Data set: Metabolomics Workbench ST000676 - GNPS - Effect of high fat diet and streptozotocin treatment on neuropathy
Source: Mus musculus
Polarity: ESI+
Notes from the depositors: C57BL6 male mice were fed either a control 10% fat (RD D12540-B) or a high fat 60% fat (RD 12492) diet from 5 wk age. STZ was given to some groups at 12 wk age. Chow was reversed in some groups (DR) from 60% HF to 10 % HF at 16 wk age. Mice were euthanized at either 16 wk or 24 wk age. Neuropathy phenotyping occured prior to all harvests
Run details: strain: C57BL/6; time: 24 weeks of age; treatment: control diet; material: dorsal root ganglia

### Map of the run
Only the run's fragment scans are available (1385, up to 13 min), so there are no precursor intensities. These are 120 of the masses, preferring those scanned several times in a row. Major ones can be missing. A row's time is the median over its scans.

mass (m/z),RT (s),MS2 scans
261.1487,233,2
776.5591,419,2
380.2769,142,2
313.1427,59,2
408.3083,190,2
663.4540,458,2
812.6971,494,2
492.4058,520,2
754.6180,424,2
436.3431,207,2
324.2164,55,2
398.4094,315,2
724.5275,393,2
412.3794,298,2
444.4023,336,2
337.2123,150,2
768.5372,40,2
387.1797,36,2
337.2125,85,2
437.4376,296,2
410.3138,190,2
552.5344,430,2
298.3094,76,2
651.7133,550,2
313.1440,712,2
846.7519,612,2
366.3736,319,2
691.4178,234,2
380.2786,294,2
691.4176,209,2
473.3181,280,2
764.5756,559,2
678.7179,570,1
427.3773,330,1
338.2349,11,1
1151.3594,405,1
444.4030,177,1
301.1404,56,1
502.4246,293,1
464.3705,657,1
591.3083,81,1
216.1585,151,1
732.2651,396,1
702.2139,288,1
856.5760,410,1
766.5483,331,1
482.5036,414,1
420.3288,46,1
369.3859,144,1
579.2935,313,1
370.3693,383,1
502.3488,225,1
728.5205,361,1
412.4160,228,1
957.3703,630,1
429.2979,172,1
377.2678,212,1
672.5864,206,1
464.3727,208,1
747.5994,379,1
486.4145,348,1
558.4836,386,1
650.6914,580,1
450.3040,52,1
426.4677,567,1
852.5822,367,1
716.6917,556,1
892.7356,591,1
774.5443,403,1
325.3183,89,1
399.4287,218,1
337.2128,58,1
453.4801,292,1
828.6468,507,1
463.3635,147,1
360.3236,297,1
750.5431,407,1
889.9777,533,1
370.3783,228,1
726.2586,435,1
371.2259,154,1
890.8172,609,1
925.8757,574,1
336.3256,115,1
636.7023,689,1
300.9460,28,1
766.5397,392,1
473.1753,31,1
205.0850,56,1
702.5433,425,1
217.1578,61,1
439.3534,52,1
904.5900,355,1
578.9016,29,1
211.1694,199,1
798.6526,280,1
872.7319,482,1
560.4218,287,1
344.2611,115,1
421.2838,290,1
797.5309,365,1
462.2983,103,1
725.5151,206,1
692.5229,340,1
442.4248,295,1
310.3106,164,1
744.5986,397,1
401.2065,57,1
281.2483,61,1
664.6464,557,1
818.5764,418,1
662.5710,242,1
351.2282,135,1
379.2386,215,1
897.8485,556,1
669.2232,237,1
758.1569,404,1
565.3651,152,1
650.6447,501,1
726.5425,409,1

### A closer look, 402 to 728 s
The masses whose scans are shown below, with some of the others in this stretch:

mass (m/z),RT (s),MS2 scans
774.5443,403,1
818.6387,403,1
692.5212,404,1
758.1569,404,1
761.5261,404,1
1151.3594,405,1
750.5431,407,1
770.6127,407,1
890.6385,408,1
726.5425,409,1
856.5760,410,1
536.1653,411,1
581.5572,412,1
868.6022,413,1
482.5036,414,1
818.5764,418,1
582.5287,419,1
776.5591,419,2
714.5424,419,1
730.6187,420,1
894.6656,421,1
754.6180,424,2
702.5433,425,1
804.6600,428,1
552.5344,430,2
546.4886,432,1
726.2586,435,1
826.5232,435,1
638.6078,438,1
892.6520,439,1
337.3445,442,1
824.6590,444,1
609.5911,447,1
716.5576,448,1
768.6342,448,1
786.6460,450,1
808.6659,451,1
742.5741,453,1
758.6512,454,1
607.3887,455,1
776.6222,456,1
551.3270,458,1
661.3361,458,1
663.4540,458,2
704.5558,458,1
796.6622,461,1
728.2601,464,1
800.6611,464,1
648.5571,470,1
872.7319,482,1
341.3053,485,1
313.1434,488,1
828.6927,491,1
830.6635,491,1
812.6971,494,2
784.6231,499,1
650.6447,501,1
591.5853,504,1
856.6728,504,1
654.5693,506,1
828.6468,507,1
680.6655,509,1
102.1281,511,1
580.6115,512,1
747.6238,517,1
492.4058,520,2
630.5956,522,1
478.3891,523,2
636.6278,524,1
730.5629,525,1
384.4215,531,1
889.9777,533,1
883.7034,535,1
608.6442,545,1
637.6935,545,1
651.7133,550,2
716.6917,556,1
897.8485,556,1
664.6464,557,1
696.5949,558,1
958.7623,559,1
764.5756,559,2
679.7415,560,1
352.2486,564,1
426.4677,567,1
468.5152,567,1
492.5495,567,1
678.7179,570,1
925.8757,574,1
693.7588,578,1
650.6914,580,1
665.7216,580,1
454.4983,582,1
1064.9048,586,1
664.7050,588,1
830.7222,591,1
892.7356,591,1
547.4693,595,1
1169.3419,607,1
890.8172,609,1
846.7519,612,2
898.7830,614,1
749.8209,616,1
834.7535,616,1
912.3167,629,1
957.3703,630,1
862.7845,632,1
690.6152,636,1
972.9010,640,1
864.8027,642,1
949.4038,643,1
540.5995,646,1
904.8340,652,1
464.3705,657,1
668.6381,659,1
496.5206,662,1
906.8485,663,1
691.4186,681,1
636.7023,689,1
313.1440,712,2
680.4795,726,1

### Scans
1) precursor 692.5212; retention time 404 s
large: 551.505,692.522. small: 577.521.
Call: A weak lead: PE 32:0, C37H74NO8P, [M+H]+. (p = 0.66).
Peaks: m/z 692.522 precursor | m/z 551.505 C35H67O4+ (loss of C2H8NO4P)

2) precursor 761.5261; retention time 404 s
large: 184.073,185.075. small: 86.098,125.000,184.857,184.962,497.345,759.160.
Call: Probably SM 38:8;O3, C43H73N2O7P, as [M+H]+. (p = 0.75).
Peaks: m/z 184.073 C5H15NO4P+ | m/z 125.000 C2H6O4P+

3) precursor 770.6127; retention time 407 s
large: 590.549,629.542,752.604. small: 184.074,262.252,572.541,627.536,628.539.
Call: The ion is C44H84NO9+. A better scan would help confirm this. (p = 0.94).
Peaks: m/z 752.604 C44H82NO8+ (loss of H2O) | m/z 627.536 C41H71O4+ | m/z 590.549 C38H72NO3+ (loss of C6H12O6) | m/z 572.541 C38H70NO2+ (loss of C6H14O7) | m/z 262.252 C18H32N+

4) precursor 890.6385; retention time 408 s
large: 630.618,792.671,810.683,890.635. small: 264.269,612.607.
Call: A weak lead: SHexCer 42:2;O2, C48H91NO11S, [M+H]+. (p = 0.64).
Peaks: m/z 890.635 precursor | m/z 810.683 C48H92NO8+ (loss of SO3) | m/z 792.671 C48H90NO7+ (loss of H2O4S) | m/z 630.618 C42H80NO2+ | m/z 264.269 C18H34N+

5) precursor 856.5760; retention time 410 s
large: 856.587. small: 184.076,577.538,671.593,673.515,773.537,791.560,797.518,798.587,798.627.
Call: A weak lead: PC 40:6, C48H84NO8P, [M+Na]+. A better scan would help confirm this. (p = 0.70).
Peaks: m/z 856.587 precursor | m/z 577.538 C41H69O+ | m/z 184.076 C12H10NO+

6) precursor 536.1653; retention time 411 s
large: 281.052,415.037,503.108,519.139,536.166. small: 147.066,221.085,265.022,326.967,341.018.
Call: Likely siloxane background ion. (p = 0.95)

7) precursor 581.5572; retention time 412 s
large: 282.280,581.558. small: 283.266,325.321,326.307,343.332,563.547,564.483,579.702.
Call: Tentatively CCCCCCCCCCCCCCCC(=O)NCCN(CCO)C(=O)CCCCCCCCCCCCCCC or a related isomer (C36H72N2O3, [M+H]+). (p = 0.56).
Peaks: m/z 581.558 precursor | m/z 563.547 C36H71N2O2+ (loss of H2O) | m/z 343.332 C20H43N2O2+ | m/z 326.307 C20H40NO2+ | m/z 325.321 C20H41N2O+ | m/z 282.280 C18H36NO+

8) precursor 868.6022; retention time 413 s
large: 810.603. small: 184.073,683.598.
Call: C48H87NO10P+; most likely C48H86NO10P as [M+H]+. No structure assigned. A better scan would help confirm this. (p = 0.78).
Peaks: m/z 810.603 C46H85NO8P+ (loss of C2H2O2) | m/z 683.598 C45H79O4+ (loss of C3H8NO6P) | m/z 184.073 C5H15NO4P+

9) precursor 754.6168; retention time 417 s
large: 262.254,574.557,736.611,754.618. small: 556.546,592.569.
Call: A weak lead: HexCer 38:2;O2, C44H83NO8, [M+H]+. (p = 0.65).
Peaks: m/z 754.618 precursor | m/z 736.611 C44H82NO7+ (loss of H2O) | m/z 592.569 C38H74NO3+ (loss of C6H10O5) | m/z 574.557 C38H72NO2+ (loss of C6H12O6) | m/z 556.546 C38H70NO+ (loss of C6H14O7) | m/z 262.254 C18H32N+

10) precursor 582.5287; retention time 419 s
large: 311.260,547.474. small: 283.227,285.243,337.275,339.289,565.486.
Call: Candidate ion formulas, none certain: C39H68NO2+, score 0.13.

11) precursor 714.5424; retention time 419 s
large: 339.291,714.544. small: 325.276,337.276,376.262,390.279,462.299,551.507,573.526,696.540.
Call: Tentative composition C40H77NO7P+.
Peaks: m/z 714.544 precursor | m/z 573.526 C38H69O3+ (loss of C2H8NO4P) | m/z 462.299 C23H45NO6P+ | m/z 339.291 C21H39O3+ | m/z 337.276 C21H37O3+ | m/z 325.276 C20H37O3+

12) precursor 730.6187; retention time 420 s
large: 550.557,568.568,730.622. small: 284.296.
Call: Probably HexCer 36:0;O2, C42H83NO8, as [M+H]+. (p = 0.81).
Peaks: m/z 730.622 precursor | m/z 568.568 C36H74NO3+ (loss of C6H10O5) | m/z 550.557 C36H72NO2+ (loss of C6H12O6) | m/z 284.296 C18H38NO+

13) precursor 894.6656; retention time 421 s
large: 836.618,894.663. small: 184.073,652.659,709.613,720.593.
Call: Tentative composition C48H94NO11S+. The selected precursor is its M+2 isotope peak.

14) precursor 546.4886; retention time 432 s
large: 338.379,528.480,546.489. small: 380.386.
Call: Level 4: C35H63NO3 | [M+H]+.
Peaks: m/z 546.489 precursor | m/z 528.480 C35H62NO2+ (loss of H2O) | m/z 380.386 C25H50NO+ (loss of C10H14O2) | m/z 338.379 C23H48N+

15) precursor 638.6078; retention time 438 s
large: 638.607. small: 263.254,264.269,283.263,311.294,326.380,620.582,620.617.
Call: The ion is C40H80NO4+. (p = 0.91).
Peaks: m/z 638.607 precursor | m/z 326.380 C22H48N+ | m/z 311.294 C20H39O2+ | m/z 283.263 C18H35O2+ | m/z 264.269 C18H34N+

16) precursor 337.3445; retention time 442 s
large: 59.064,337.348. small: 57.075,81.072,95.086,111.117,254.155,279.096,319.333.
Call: Low-mass fragments fit 111.117 C8H15+, 95.086 C7H11+.

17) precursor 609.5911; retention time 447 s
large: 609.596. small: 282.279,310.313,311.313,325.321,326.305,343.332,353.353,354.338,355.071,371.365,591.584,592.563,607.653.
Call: C38H77N2O3+; most likely C38H76N2O3 as [M+H]+. No structure assigned. (p = 0.98). Class: Fatty Acyls.
Peaks: m/z 609.596 precursor | m/z 592.563 C38H74NO3+ (loss of NH3) | m/z 591.584 C38H75N2O2+ (loss of H2O) | m/z 371.365 C22H47N2O2+ | m/z 354.338 C22H44NO2+ | m/z 353.353 C22H45N2O+ | m/z 343.332 C20H43N2O2+ | m/z 326.305 C20H40NO2+ | m/z 325.321 C20H41N2O+ | m/z 310.313 C20H40NO+ | m/z 282.279 C18H36NO+

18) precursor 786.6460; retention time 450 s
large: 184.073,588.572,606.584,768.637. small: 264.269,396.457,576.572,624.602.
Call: Precursor loses H2O to 768.637, C6H12O6 to 606.584.

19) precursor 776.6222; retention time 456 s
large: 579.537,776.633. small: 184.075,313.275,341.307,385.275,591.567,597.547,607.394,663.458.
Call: The ion is C43H87NO8P+. (p = 0.92).
Peaks: m/z 597.547 C37H73O5+ (loss of C6H14NO3P) | m/z 579.537 C37H71O4+ (loss of C6H16NO4P) | m/z 341.307 C21H41O3+ | m/z 313.275 C19H37O3+

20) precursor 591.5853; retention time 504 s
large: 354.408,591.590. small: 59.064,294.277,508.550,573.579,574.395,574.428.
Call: Candidate ion formulas, none certain: C38H75N2O2+, score 0.17.

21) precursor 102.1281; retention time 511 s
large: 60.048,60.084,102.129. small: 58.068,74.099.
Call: Tentative composition C6H16N+.

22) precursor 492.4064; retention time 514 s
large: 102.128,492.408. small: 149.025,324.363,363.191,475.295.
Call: Tentative composition C30H54NO4+. (p = 0.81).
Peaks: m/z 492.408 precursor | m/z 324.363 C22H46N+ (loss of C8H8O4)

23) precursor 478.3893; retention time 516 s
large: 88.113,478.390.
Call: Tentative composition C29H52NO4+. (p = 0.86). Class: Steroids and steroid derivatives.
Peaks: m/z 478.390 precursor | m/z 88.113 C5H14N+

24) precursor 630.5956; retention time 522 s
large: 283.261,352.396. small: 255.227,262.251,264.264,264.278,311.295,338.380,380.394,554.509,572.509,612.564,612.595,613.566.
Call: Candidate ion formulas, none certain: C40H76N3O2+, score 0.41.

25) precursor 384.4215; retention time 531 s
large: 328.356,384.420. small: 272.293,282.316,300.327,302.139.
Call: The ion is C25H54NO+. (p = 0.99).
Peaks: m/z 384.420 precursor | m/z 328.356 C21H46NO+ (loss of C4H8) | m/z 300.327 C19H42NO+ (loss of C6H12) | m/z 282.316 C19H40N+ (loss of C6H14O) | m/z 272.293 C17H38NO+ (loss of C8H16)

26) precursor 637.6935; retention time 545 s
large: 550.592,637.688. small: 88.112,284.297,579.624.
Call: Likely inorganic or metal-containing ion. (p = 0.80)

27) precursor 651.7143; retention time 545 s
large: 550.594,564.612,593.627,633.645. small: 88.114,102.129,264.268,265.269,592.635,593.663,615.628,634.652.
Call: Likely inorganic or metal-containing ion. (p = 0.80)

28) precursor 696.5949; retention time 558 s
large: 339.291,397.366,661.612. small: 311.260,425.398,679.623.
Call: Tentative composition C45H78NO4+. A better scan would help confirm this.

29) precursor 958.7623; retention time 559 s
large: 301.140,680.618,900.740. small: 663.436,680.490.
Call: Tentative composition C56H105NNaO9+. This ion alone may not settle the call. (p = 0.64).
Peaks: m/z 301.140 C16H22NaO4+

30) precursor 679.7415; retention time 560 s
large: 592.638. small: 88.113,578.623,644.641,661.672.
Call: Likely inorganic or metal-containing ion. (p = 0.80)

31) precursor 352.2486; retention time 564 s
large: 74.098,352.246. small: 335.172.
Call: Tentative composition C20H34NO4+. A better scan would help confirm this.

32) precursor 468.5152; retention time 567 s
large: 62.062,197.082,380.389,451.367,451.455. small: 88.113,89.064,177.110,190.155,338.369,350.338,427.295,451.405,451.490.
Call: Precursor loses NH3 to 451.490. Low-mass fragments fit 88.113 C5H14N+.

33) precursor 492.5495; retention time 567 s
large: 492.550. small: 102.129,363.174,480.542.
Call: The ion is C34H70N+. (p = 0.95). Class: Organonitrogen compounds.
Peaks: m/z 492.550 precursor | m/z 102.129 C6H16N+
Chance of each structure for C34H69N [M+H]+: CCCCCCCCCC(CCCCCCCC1CC1CCCCCCCC)N(C)CCC(C)C, p=0.22 | other, p=0.78

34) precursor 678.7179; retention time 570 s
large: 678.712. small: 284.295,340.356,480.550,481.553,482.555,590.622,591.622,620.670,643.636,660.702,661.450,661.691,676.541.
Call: Likely inorganic or metal-containing ion. (p = 0.80)

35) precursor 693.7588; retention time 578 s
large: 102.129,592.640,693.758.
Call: Likely inorganic or metal-containing ion. (p = 0.80)

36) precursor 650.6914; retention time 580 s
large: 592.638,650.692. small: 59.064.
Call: Candidate ion formulas, none certain: C42H88N3O+, score 0.11.

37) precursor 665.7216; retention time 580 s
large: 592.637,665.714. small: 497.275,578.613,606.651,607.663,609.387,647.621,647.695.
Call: Likely inorganic or metal-containing ion. (p = 0.80)

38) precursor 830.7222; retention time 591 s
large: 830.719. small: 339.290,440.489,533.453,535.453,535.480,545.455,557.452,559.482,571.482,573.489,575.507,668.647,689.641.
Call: The ion is C52H96NO6+. (p = 0.93).
Peaks: m/z 830.719 precursor | m/z 689.641 C45H85O4+ (loss of C7H11NO2) | m/z 575.507 C37H67O4+ | m/z 573.489 C37H65O4+ | m/z 545.455 C35H61O4+ | m/z 533.453 C34H61O4+ | m/z 339.290 C21H39O3+

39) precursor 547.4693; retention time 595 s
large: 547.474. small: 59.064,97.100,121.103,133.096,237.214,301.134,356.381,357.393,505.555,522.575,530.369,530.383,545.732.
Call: Low-mass fragments fit 133.096 C5H13N2O2+, 97.100 C7H13+.

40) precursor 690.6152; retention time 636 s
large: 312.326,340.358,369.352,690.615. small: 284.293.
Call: The ion is C47H80NO2+. (p = 1.00). Class: Steroids and steroid derivatives.
Peaks: m/z 690.615 precursor | m/z 369.352 C27H45+ | m/z 340.358 C22H46NO+ | m/z 312.326 C20H42NO+ | m/z 284.293 C18H38NO+

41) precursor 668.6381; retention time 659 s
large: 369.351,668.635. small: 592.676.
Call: The ion is C45H82NO2+. (p = 0.97).
Peaks: m/z 668.635 precursor | m/z 369.351 C27H45+

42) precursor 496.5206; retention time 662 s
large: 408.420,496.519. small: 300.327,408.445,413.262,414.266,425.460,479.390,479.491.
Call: Best formula C31H65N3O as [M+H]+; not identified further.
Peaks: m/z 496.519 precursor | m/z 479.491 C31H63N2O+ (loss of NH3) | m/z 408.420 C27H54NO+ (loss of C4H12N2) | m/z 300.327 C19H42NO+ (loss of C12H24N2)

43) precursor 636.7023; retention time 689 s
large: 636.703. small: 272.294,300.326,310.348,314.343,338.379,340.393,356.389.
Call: The ion is best explained as C43H90NO+.
Peaks: m/z 636.703 precursor | m/z 356.389 C23H50NO+ | m/z 340.393 C23H50N+ | m/z 338.379 C23H48N+ | m/z 314.343 C20H44NO+ | m/z 310.348 C21H44N+ | m/z 300.326 C19H42NO+ | m/z 272.294 C17H38NO+

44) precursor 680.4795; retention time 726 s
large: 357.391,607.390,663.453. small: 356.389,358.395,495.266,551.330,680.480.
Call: The ion is C42H67NO4P+. (p = 0.91).
Peaks: m/z 680.480 precursor | m/z 663.453 C42H64O4P+ (loss of NH3) | m/z 607.390 C38H56O4P+ (loss of C4H11N) | m/z 551.330 C34H48O4P+ (loss of C8H19N) | m/z 495.266 C30H40O4P+ (loss of C12H27N) | m/z 356.389 C23H50NO+

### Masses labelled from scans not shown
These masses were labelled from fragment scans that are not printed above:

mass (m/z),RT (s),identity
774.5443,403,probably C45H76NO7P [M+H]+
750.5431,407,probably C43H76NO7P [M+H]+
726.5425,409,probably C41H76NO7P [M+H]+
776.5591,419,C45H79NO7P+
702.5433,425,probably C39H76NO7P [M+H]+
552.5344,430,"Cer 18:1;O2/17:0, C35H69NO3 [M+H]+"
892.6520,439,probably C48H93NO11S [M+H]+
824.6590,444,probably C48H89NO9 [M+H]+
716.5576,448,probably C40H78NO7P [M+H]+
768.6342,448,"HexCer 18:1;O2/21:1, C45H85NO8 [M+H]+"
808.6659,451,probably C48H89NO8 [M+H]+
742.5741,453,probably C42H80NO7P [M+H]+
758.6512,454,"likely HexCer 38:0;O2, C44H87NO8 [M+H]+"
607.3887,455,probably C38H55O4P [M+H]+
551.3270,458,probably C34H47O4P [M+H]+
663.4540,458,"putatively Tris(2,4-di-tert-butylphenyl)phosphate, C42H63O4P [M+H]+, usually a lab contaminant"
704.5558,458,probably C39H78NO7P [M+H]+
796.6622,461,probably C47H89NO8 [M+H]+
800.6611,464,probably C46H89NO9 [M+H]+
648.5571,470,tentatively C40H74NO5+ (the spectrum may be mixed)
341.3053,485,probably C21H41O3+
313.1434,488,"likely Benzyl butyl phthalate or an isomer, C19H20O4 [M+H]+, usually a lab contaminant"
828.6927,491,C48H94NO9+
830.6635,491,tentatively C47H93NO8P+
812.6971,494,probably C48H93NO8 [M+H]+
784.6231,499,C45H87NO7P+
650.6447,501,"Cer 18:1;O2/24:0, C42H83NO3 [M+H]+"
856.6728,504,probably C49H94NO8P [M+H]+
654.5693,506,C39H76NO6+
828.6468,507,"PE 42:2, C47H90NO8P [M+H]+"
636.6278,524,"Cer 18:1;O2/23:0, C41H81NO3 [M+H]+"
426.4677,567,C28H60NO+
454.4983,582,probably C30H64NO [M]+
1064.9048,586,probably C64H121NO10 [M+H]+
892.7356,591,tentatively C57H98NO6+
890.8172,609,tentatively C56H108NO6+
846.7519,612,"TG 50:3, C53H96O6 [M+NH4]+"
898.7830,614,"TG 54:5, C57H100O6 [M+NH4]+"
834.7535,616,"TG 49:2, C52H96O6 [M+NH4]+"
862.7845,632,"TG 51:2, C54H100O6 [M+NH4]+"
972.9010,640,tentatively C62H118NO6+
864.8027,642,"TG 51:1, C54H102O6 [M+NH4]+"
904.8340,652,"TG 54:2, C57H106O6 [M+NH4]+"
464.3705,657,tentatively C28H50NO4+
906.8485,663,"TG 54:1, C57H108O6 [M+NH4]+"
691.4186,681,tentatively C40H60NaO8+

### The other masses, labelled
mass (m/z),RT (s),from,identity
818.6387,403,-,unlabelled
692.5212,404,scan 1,"tentatively PE 32:0, C37H74NO8P [M+H]+"
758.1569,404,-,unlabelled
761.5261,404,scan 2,"likely SM 38:8;O3, C43H73N2O7P [M+H]+"
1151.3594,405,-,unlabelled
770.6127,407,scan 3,probably C44H84NO9+
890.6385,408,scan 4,"tentatively SHexCer 42:2;O2, C48H91NO11S [M+H]+"
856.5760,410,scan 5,"tentatively PC 40:6, C48H84NO8P [M+Na]+"
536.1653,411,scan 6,probably a siloxane background ion
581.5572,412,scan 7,"tentatively CCCCCCCCCCCCCCCC(=O)NCCN(CCO)C(=O)CCCCCCCCCCCCCCC or an isomer, C36H72N2O3 [M+H]+, usually a lab contaminant"
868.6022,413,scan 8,probably C48H86NO10P [M+H]+
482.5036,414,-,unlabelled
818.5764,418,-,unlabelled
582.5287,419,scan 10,unlabelled
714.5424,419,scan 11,tentatively C40H77NO7P+
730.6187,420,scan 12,"likely HexCer 36:0;O2, C42H83NO8 [M+H]+"
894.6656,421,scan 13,perhaps an isotope peak of C48H94NO11S+
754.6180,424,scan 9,"tentatively HexCer 38:2;O2, C44H83NO8 [M+H]+"
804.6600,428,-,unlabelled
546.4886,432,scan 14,probably C35H63NO3 [M+H]+
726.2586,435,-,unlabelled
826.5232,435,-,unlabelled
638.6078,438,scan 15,C40H80NO4+
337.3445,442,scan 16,unlabelled
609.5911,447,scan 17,probably C38H76N2O3 [M+H]+
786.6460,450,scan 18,unlabelled
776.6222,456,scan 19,C43H87NO8P+
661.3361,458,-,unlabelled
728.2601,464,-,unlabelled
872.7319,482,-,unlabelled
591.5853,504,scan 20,unlabelled
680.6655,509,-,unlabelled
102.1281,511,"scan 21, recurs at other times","tentatively C6H16N+ (perhaps background, or a peak's tail)"
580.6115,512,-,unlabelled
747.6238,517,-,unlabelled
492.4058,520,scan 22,tentatively C30H54NO4+
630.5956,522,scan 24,unlabelled
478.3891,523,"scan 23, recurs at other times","tentatively C29H52NO4+ (perhaps background, or a peak's tail)"
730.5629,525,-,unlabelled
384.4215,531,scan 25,C25H54NO+
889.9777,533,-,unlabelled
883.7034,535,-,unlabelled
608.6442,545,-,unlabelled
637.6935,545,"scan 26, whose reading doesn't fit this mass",unlabelled
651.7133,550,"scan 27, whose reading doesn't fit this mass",unlabelled
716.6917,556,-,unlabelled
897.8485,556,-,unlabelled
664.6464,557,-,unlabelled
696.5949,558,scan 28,tentatively C45H78NO4+
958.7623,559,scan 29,tentatively C56H105NNaO9+
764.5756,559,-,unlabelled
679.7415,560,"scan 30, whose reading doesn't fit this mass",unlabelled
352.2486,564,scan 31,tentatively C20H34NO4+
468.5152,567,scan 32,unlabelled
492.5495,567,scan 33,C34H70N+
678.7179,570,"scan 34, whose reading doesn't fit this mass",unlabelled
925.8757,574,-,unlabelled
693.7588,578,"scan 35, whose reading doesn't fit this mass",unlabelled
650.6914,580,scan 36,unlabelled
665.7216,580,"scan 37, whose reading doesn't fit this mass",unlabelled
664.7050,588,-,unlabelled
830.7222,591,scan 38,C52H96NO6+
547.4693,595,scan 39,unlabelled
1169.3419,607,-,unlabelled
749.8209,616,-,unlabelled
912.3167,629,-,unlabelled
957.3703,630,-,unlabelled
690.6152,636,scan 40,C47H80NO2+
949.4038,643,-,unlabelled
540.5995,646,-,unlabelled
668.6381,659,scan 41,C45H82NO2+
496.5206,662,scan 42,probably C31H65N3O [M+H]+
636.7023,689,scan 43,C43H90NO+
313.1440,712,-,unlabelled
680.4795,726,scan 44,C42H67NO4P+